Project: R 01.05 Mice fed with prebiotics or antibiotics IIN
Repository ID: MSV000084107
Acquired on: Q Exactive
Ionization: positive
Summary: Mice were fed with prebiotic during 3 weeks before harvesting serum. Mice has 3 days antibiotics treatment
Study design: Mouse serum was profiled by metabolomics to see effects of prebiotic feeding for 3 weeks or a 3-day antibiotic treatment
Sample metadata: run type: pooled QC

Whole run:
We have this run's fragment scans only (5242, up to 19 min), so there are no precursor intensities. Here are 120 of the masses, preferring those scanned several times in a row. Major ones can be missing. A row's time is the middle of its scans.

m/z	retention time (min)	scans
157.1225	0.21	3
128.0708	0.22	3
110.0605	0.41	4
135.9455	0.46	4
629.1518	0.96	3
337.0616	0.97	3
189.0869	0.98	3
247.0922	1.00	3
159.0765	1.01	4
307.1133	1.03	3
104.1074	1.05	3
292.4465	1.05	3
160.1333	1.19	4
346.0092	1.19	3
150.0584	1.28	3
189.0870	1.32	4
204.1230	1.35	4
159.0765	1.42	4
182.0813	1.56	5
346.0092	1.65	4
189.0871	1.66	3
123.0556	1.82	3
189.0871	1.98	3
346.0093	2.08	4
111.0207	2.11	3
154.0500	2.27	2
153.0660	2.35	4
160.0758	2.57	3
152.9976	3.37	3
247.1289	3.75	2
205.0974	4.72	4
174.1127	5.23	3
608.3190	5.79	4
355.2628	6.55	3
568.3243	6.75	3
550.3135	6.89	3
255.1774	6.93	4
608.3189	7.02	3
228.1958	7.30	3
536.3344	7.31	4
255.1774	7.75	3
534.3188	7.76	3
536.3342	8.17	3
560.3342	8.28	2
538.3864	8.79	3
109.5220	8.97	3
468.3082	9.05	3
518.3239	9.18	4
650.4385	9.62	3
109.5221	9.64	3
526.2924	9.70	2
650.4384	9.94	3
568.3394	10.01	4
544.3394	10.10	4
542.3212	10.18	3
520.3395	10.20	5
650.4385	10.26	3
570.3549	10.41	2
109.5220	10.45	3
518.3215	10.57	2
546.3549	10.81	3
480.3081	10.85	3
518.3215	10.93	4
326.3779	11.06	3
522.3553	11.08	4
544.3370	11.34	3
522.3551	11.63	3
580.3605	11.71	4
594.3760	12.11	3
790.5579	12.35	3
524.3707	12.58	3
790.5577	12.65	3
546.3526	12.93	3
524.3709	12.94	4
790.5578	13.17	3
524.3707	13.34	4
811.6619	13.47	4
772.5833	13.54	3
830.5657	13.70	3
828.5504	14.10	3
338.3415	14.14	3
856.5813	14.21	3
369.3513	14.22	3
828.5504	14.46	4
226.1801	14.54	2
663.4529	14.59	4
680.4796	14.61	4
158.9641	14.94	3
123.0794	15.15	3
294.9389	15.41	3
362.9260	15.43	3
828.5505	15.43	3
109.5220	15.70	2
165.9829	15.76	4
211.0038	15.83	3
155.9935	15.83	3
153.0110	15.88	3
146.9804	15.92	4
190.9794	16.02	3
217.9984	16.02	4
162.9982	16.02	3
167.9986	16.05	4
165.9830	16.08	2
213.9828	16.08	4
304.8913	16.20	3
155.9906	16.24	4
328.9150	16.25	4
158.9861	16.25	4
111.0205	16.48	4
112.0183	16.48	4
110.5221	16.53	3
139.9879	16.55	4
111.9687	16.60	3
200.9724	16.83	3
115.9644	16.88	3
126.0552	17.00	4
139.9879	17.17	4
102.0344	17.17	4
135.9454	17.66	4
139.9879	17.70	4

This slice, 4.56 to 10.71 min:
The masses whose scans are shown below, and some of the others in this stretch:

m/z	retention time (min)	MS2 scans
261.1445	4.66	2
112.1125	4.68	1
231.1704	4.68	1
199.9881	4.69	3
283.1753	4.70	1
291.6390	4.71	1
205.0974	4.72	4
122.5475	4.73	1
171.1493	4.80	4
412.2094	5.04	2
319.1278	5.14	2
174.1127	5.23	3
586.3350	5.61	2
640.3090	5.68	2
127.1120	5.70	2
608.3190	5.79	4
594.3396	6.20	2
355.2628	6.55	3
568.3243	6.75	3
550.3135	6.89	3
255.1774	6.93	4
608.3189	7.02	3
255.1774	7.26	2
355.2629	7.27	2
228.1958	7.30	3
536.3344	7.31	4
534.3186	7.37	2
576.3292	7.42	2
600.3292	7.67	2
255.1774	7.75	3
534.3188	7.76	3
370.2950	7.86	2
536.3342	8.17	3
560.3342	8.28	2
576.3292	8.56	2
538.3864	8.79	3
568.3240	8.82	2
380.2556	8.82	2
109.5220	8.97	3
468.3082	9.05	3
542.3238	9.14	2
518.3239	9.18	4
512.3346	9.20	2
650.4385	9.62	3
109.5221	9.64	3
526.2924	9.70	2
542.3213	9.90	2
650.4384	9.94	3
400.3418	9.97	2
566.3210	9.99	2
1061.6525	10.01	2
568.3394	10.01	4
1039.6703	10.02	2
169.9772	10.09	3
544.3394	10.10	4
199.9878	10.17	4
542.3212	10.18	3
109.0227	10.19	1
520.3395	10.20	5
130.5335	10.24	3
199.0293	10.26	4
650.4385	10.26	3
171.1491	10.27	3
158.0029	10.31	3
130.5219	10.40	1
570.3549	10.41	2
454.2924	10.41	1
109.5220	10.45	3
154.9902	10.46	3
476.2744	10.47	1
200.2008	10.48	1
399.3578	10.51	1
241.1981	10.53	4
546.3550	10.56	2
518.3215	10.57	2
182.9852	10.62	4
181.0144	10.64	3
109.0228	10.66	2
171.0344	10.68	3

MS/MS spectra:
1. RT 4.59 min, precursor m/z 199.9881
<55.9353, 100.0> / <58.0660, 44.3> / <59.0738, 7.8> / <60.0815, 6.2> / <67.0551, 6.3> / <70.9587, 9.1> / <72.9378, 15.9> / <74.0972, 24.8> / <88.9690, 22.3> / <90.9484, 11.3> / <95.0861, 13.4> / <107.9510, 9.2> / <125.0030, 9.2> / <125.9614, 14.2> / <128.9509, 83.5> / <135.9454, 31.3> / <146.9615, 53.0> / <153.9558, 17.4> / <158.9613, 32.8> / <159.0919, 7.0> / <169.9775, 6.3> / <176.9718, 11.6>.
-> Likely inorganic or metal-containing ion. (p = 0.80)

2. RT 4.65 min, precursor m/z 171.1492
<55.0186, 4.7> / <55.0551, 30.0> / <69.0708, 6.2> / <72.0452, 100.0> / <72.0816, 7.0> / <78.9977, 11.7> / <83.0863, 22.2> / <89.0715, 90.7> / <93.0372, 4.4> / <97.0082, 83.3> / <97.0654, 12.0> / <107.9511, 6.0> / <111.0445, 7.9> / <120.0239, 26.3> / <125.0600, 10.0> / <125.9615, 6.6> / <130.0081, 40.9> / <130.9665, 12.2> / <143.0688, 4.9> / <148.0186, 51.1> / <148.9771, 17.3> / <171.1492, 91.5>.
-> Ion C9H19N2O+, likely [M+H]+ of C9H18N2O; structure open. (p = 0.78).
Candidates for C9H18N2O [M+H]+, with the chance of each:
- 3-Cyclohexyl-1,1-dimethylurea, CN(C)C(=O)NC1CCCCC1 0.42
- none of these 0.58
Fragment ions:
- 171.1492 precursor
- 97.0654 C6H9O+ loss of C3H10N2
- 89.0715 C3H9N2O+ loss of C6H10
- 83.0863 C6H11+ loss of C3H8N2O
- 72.0816 C4H10N+ loss of C5H9NO
- 72.0452 C3H6NO+ loss of C6H13N
- 69.0708 C5H9+ loss of C4H10N2O
- 55.0551 C4H7+ loss of C5H12N2O
- 55.0186 C3H3O+ loss of C6H16N2

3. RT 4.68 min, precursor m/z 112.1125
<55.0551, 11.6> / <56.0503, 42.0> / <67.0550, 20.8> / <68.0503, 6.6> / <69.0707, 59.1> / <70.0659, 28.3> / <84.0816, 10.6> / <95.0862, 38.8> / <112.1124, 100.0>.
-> Ion C7H14N+, likely [M+H]+ of C7H13N; structure open. (p = 0.82).
Fragment ions:
- 112.1124 precursor
- 95.0862 C7H11+ loss of NH3
- 84.0816 C5H10N+ loss of C2H4
- 70.0659 C4H8N+ loss of C3H6
- 69.0707 C5H9+ loss of C2H5N
- 68.0503 C4H6N+ loss of C3H8
- 67.0550 C5H7+ loss of C2H7N
- 56.0503 C3H6N+ loss of C4H8
- 55.0551 C4H7+ loss of C3H7N

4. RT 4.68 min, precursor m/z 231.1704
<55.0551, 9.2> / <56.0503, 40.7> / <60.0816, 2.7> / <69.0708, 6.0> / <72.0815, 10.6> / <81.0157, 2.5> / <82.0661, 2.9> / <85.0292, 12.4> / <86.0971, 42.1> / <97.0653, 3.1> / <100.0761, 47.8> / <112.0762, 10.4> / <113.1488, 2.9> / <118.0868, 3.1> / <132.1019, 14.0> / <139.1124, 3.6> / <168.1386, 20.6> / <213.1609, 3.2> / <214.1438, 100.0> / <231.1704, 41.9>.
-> [M+H]+ of C11H22N2O3; a weak lead is 2-(5-aminopentanoylamino)-4-methylpentanoic acid, CC(C)CC(NC(=O)CCCCN)C(=O)O or something close to it. (p = 0.56).
Fragment ions:
- 231.1704 precursor
- 214.1438 C11H20NO3+ loss of NH3
- 168.1386 C10H18NO+ loss of CH5NO2
- 132.1019 C6H14NO2+ loss of C5H9NO
- 112.0762 C6H10NO+ loss of C5H13NO2
- 100.0761 C5H10NO+ loss of C6H13NO2
- 86.0971 C5H12N+ loss of C6H11NO3
- 85.0292 C4H5O2+ loss of C7H18N2O
- 72.0815 C4H10N+ loss of C7H13NO3
- 69.0708 C5H9+ loss of C6H14N2O3
- 56.0503 C3H6N+ loss of C8H17NO3
- 55.0551 C4H7+ loss of C7H16N2O3

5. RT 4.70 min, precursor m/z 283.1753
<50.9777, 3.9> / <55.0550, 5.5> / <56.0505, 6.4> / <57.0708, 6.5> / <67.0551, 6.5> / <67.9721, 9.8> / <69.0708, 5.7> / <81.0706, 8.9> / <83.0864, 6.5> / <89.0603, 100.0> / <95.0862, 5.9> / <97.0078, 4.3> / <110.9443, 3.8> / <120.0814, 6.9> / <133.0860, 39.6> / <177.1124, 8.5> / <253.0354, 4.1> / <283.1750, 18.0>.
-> Likely Hexaethylene glycol, OCCOCCOCCOCCOCCOCCO (C12H26O7, [M+H]+). (p = 0.89).
Candidates for C12H26O7 [M+H]+, with the chance of each:
- Hexaethylene glycol, OCCOCCOCCOCCOCCOCCO 0.89
- none of these 0.11
Fragment ions:
- 283.1750 precursor
- 177.1124 C8H17O4+ (piece *CCOCCOCCOCCO)
- 133.0860 C6H13O3+ (piece *CCOCCOCCO)
- 95.0862 C7H11+
- 89.0603 C4H9O2+ (piece *CCOCCO)
- 83.0864 C6H11+
- 81.0706 C6H9+
- 69.0708 C5H9+
- 67.0551 C5H7+
- 57.0708 C4H9+
- 55.0550 C4H7+

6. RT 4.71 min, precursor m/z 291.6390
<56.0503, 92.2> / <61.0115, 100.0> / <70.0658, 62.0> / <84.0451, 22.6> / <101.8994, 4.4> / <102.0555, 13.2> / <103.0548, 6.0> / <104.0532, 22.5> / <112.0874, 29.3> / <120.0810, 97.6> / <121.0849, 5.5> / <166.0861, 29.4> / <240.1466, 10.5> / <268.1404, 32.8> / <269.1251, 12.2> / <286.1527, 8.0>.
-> Small ions: 84.0451 C4H6NO+, 70.0658 C4H8N+, 56.0503 C3H6N+. Possible markers: 84.0451 (glutamate or glutamine fragment), 70.0658 (proline immonium). No confident formula. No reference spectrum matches.

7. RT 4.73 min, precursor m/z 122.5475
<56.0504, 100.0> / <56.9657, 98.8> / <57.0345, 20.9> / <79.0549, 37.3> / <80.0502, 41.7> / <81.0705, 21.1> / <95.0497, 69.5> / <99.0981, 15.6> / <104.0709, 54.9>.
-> No confident formula. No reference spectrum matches.

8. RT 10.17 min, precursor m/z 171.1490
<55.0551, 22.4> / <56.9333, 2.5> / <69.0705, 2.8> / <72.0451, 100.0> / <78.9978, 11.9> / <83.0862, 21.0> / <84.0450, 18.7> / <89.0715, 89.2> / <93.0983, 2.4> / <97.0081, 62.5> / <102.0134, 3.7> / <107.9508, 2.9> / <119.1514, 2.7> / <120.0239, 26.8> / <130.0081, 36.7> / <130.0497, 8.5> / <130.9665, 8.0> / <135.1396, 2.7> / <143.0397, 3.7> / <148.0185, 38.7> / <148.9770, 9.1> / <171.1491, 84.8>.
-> Ion C9H19N2O+, likely [M+H]+ of C9H18N2O; structure open. (p = 0.79).
Candidates for C9H18N2O [M+H]+, with the chance of each:
- 3-Cyclohexyl-1,1-dimethylurea, CN(C)C(=O)NC1CCCCC1 0.43
- none of these 0.57
Fragment ions:
- 171.1491 precursor
- 89.0715 C3H9N2O+ loss of C6H10
- 84.0450 C4H6NO+ loss of C5H13N
- 83.0862 C6H11+ loss of C3H8N2O
- 72.0451 C3H6NO+ loss of C6H13N
- 55.0551 C4H7+ loss of C5H12N2O

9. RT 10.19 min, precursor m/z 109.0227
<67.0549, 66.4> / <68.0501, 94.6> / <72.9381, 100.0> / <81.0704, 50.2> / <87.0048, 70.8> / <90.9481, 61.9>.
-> Likely inorganic or metal-containing ion. A better scan would help confirm this. (p = 0.78)

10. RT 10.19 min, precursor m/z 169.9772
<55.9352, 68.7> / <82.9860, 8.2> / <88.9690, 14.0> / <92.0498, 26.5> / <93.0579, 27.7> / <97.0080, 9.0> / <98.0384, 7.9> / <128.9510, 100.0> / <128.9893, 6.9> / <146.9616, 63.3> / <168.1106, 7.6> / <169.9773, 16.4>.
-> Likely inorganic or metal-containing ion. (p = 0.80)

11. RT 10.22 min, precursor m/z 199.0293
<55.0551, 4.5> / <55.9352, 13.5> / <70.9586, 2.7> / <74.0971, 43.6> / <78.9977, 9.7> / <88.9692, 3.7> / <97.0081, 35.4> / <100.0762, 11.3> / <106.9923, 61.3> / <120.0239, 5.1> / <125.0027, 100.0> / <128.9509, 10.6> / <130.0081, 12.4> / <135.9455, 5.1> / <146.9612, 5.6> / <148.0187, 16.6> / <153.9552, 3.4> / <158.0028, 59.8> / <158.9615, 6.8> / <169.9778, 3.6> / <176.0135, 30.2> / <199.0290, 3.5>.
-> No confident formula. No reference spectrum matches.

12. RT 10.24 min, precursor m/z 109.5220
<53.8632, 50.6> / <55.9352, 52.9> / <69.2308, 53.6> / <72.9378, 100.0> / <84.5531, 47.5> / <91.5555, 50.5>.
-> Likely inorganic or metal-containing ion. A better scan would help confirm this. (p = 0.78)

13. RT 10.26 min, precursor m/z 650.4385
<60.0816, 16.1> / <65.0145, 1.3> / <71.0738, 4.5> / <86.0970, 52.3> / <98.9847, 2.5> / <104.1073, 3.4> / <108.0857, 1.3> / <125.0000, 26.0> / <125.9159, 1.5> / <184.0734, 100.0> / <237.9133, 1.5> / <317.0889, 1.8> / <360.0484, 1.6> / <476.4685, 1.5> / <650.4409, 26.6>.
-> Probably PC 25:1;O, C33H65NO9P, as [M]+. (p = 0.70).
Fragment ions:
- 650.4409 precursor
- 184.0734 C5H15NO4P+
- 125.0000 C2H6O4P+
- 86.0970 C5H12N+
- 60.0816 C3H10N+

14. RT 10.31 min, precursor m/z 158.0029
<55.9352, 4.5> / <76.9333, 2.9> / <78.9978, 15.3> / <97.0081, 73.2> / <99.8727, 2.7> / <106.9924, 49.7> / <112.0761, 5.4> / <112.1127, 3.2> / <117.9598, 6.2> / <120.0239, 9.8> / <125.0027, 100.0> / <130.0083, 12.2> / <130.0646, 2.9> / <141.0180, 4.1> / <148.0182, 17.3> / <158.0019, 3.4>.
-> Losses from the precursor: CO to 130.0083. No confident formula. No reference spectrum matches.

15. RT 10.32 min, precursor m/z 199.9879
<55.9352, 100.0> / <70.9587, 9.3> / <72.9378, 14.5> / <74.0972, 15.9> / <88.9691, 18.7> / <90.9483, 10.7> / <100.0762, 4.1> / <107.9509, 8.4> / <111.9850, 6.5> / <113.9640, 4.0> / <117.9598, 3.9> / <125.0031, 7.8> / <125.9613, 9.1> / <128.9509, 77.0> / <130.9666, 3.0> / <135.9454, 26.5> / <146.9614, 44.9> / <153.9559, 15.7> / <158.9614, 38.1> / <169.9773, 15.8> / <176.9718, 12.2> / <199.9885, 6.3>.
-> Likely inorganic or metal-containing ion. (p = 0.80)

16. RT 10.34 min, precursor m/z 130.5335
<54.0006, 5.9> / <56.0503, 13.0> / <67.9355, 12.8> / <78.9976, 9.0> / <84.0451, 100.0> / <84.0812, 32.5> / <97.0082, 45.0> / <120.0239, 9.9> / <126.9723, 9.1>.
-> No confident formula. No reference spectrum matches.

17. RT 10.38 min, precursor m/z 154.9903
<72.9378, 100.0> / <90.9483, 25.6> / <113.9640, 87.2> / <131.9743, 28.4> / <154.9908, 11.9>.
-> Likely inorganic or metal-containing ion. (p = 0.80)

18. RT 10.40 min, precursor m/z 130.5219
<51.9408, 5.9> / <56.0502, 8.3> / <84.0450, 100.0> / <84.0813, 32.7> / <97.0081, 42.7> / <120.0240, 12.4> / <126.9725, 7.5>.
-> No confident formula. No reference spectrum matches.

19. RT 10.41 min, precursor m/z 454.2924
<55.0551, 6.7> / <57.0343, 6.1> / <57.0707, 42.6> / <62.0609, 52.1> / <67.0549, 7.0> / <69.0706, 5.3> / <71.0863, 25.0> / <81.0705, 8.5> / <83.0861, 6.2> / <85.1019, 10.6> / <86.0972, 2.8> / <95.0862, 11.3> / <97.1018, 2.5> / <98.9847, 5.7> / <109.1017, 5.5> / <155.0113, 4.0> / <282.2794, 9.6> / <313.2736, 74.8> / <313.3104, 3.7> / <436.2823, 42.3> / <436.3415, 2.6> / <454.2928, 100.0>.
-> LPE 16:0, C21H44NO7P, [M+H]+; lysophosphatidylethanolamine by its class-specific fragments.
Fragment ions:
- 454.2928 precursor
- 436.2823 C21H43NO6P+ loss of H2O
- 313.3104 C20H41O2+ loss of CH4NO5P
- 282.2794 C18H36NO+ loss of C3H9O6P
- 155.0113 C3H8O5P+
- 109.1017 C8H13+
- 98.9847 H4O4P+
- 95.0862 C7H11+
- 85.1019 C6H13+
- 83.0861 C6H11+
- 81.0705 C6H9+
- 71.0863 C5H11+
- 69.0706 C5H9+
- 67.0549 C5H7+
- 62.0609 C2H8NO+
- 57.0707 C4H9+
- 57.0343 C3H5O+
- 55.0551 C4H7+

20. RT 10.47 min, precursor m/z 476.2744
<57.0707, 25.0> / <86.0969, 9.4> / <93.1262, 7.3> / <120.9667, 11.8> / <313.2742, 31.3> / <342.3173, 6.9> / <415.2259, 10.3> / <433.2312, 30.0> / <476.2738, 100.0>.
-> Comes out with scan 19, and together they fit one molecule, C21H44NO7P, as [M+H]+ there and [M+Na]+ here. Without that clue: Small ions: 86.0969 C5H12N+, 57.0707 C4H9+. Possible markers: 86.0969 (leucine or isoleucine immonium). No confident formula. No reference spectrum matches.

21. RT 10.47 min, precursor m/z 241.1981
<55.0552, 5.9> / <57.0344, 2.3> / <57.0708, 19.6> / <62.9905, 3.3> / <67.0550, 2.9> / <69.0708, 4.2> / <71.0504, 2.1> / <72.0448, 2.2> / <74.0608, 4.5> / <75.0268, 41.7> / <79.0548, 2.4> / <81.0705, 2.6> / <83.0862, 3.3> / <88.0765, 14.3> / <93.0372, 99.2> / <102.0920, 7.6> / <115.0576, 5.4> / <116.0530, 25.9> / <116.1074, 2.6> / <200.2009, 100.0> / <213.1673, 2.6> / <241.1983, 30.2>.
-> Small ions: 57.0708 C4H9+. No confident formula. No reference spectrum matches.

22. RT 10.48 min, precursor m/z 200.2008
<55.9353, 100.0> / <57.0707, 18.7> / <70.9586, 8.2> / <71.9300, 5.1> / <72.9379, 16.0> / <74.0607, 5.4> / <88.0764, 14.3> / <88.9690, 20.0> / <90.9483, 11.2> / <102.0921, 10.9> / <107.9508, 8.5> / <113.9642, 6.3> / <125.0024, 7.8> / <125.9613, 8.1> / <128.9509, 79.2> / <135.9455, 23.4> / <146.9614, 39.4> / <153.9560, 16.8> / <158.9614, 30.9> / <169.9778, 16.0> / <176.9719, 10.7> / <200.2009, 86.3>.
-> Ion formula C12H26NO+; adduct and structure open. Much of the strong signal is not assigned to this ion.

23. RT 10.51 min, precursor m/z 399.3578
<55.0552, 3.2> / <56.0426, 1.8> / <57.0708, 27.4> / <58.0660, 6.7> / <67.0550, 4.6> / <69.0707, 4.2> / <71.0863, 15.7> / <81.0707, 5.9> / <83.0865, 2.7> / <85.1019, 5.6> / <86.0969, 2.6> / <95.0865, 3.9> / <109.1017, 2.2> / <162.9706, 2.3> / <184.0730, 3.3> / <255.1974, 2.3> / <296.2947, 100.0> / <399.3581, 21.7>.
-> Ion formula C23H47N2O3+; adduct and structure open.

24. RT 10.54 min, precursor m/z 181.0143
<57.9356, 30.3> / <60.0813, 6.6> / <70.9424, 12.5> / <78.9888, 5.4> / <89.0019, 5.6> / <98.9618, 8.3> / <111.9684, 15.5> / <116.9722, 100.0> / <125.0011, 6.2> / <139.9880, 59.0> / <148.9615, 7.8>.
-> Likely inorganic or metal-containing ion. (p = 0.80)

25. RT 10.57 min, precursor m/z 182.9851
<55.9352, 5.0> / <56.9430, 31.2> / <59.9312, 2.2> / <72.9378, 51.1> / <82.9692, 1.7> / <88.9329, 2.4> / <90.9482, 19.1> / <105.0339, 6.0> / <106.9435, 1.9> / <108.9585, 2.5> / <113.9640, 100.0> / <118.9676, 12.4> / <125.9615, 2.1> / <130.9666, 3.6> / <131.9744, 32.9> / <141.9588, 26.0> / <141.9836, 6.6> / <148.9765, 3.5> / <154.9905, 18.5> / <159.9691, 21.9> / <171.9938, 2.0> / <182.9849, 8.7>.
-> Likely inorganic or metal-containing ion. (p = 0.80)

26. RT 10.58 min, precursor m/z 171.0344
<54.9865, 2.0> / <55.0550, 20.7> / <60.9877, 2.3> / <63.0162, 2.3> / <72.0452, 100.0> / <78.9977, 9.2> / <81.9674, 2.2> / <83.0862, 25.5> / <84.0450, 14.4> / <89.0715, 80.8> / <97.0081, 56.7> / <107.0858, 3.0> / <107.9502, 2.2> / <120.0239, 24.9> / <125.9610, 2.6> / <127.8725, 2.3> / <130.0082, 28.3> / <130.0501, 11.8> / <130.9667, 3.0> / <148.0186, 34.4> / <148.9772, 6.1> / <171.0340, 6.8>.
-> Small ions: 84.0450 C4H6NO+, 55.0550 C4H7+. No confident formula. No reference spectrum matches.

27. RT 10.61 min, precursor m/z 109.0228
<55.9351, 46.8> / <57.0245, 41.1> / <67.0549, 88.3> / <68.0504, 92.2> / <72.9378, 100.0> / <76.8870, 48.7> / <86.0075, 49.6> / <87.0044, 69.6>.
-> Likely inorganic or metal-containing ion. A better scan would help confirm this. (p = 0.78)

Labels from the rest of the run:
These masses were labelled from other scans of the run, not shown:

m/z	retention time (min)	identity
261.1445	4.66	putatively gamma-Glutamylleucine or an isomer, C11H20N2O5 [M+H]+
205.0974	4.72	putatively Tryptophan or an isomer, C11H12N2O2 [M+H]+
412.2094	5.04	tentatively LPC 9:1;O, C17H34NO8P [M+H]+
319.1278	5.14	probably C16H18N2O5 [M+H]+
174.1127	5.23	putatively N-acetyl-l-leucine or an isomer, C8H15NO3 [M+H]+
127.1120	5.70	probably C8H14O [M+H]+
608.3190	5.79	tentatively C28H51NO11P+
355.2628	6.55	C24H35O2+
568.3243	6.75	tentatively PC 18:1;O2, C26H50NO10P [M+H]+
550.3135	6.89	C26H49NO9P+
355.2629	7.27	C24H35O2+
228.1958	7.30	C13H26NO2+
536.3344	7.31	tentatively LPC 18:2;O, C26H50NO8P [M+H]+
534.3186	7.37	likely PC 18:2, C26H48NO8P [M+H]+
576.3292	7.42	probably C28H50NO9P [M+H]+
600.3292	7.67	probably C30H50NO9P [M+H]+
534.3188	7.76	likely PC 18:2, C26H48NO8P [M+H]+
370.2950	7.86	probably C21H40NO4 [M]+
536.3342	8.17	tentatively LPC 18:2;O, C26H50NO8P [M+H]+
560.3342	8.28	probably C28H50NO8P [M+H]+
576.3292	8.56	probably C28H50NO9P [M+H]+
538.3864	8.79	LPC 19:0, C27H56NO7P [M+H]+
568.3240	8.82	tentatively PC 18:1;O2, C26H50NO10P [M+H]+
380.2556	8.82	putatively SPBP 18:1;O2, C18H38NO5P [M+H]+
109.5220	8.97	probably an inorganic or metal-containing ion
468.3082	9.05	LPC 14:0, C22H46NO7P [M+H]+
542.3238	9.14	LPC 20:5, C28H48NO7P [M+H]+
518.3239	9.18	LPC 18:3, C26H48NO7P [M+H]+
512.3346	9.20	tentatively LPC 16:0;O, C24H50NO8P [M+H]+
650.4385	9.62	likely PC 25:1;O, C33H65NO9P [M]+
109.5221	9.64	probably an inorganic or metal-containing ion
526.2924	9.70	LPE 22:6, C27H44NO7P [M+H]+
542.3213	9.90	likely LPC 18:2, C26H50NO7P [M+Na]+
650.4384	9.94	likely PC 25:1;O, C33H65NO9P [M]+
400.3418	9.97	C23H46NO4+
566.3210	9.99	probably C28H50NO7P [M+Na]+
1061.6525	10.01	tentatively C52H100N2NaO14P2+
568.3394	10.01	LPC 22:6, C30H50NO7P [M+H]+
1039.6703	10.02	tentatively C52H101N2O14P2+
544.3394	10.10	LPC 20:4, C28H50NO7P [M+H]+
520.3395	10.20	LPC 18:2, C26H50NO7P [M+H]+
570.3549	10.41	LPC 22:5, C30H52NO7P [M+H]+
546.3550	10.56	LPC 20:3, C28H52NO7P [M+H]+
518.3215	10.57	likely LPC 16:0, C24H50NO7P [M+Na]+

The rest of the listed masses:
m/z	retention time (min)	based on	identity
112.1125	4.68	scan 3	probably C7H13N [M+H]+
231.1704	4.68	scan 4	tentatively 2-(5-aminopentanoylamino)-4-methylpentanoic acid or an isomer, C11H22N2O3 [M+H]+
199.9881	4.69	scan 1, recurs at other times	probably an inorganic or metal-containing ion (perhaps background, or a peak's tail)
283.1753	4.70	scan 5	likely Hexaethylene glycol, C12H26O7 [M+H]+, usually a lab contaminant
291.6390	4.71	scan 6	unassigned
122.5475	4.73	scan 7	unassigned
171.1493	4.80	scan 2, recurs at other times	probably C9H18N2O [M+H]+ (perhaps background, or a peak's tail)
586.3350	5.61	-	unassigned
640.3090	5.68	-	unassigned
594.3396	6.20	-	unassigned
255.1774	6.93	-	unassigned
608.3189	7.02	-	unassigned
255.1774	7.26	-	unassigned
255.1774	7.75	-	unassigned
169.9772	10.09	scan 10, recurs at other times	probably an inorganic or metal-containing ion (perhaps background, or a peak's tail)
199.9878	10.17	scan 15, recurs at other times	probably an inorganic or metal-containing ion (perhaps background, or a peak's tail)
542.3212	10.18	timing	probably [M+Na]+ of the molecule that gives 520.3395 (LPC 18:2)
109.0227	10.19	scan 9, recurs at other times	probably an inorganic or metal-containing ion (perhaps background, or a peak's tail)
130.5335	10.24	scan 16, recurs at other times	unassigned (perhaps background, or a peak's tail)
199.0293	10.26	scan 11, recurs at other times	unassigned (perhaps background, or a peak's tail)
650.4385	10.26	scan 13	likely PC 25:1;O, C33H65NO9P [M]+
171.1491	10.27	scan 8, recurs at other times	probably C9H18N2O [M+H]+ (perhaps background, or a peak's tail)
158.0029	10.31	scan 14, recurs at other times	unassigned (perhaps background, or a peak's tail)
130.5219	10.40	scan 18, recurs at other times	unassigned (perhaps background, or a peak's tail)
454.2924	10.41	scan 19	LPE 16:0, C21H44NO7P [M+H]+
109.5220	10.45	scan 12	probably an inorganic or metal-containing ion
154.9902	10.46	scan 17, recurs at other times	probably an inorganic or metal-containing ion (perhaps background, or a peak's tail)
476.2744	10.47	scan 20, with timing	probably [M+Na]+ of the molecule that gives 454.2924 (LPE 16:0)
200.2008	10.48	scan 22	probably C12H26NO+ (the spectrum may be mixed)
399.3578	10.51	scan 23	probably C23H47N2O3+
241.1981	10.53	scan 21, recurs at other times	unassigned (perhaps background, or a peak's tail)
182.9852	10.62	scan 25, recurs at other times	probably an inorganic or metal-containing ion (perhaps background, or a peak's tail)
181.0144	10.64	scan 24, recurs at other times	probably an inorganic or metal-containing ion (perhaps background, or a peak's tail)
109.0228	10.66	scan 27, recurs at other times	probably an inorganic or metal-containing ion (perhaps background, or a peak's tail)
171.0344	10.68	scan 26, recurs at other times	unassigned (perhaps background, or a peak's tail)

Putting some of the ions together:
- At 10.20 min, 2 masses probably come from one molecule, LPC 18:2 (C26H50NO7P): 520.3395 [M+H]+ and 542.3212 [M+Na]+.
- At 10.41 min, 2 masses probably come from one molecule, LPE 16:0 (C21H44NO7P): 454.2924 [M+H]+ and 476.2744 [M+Na]+.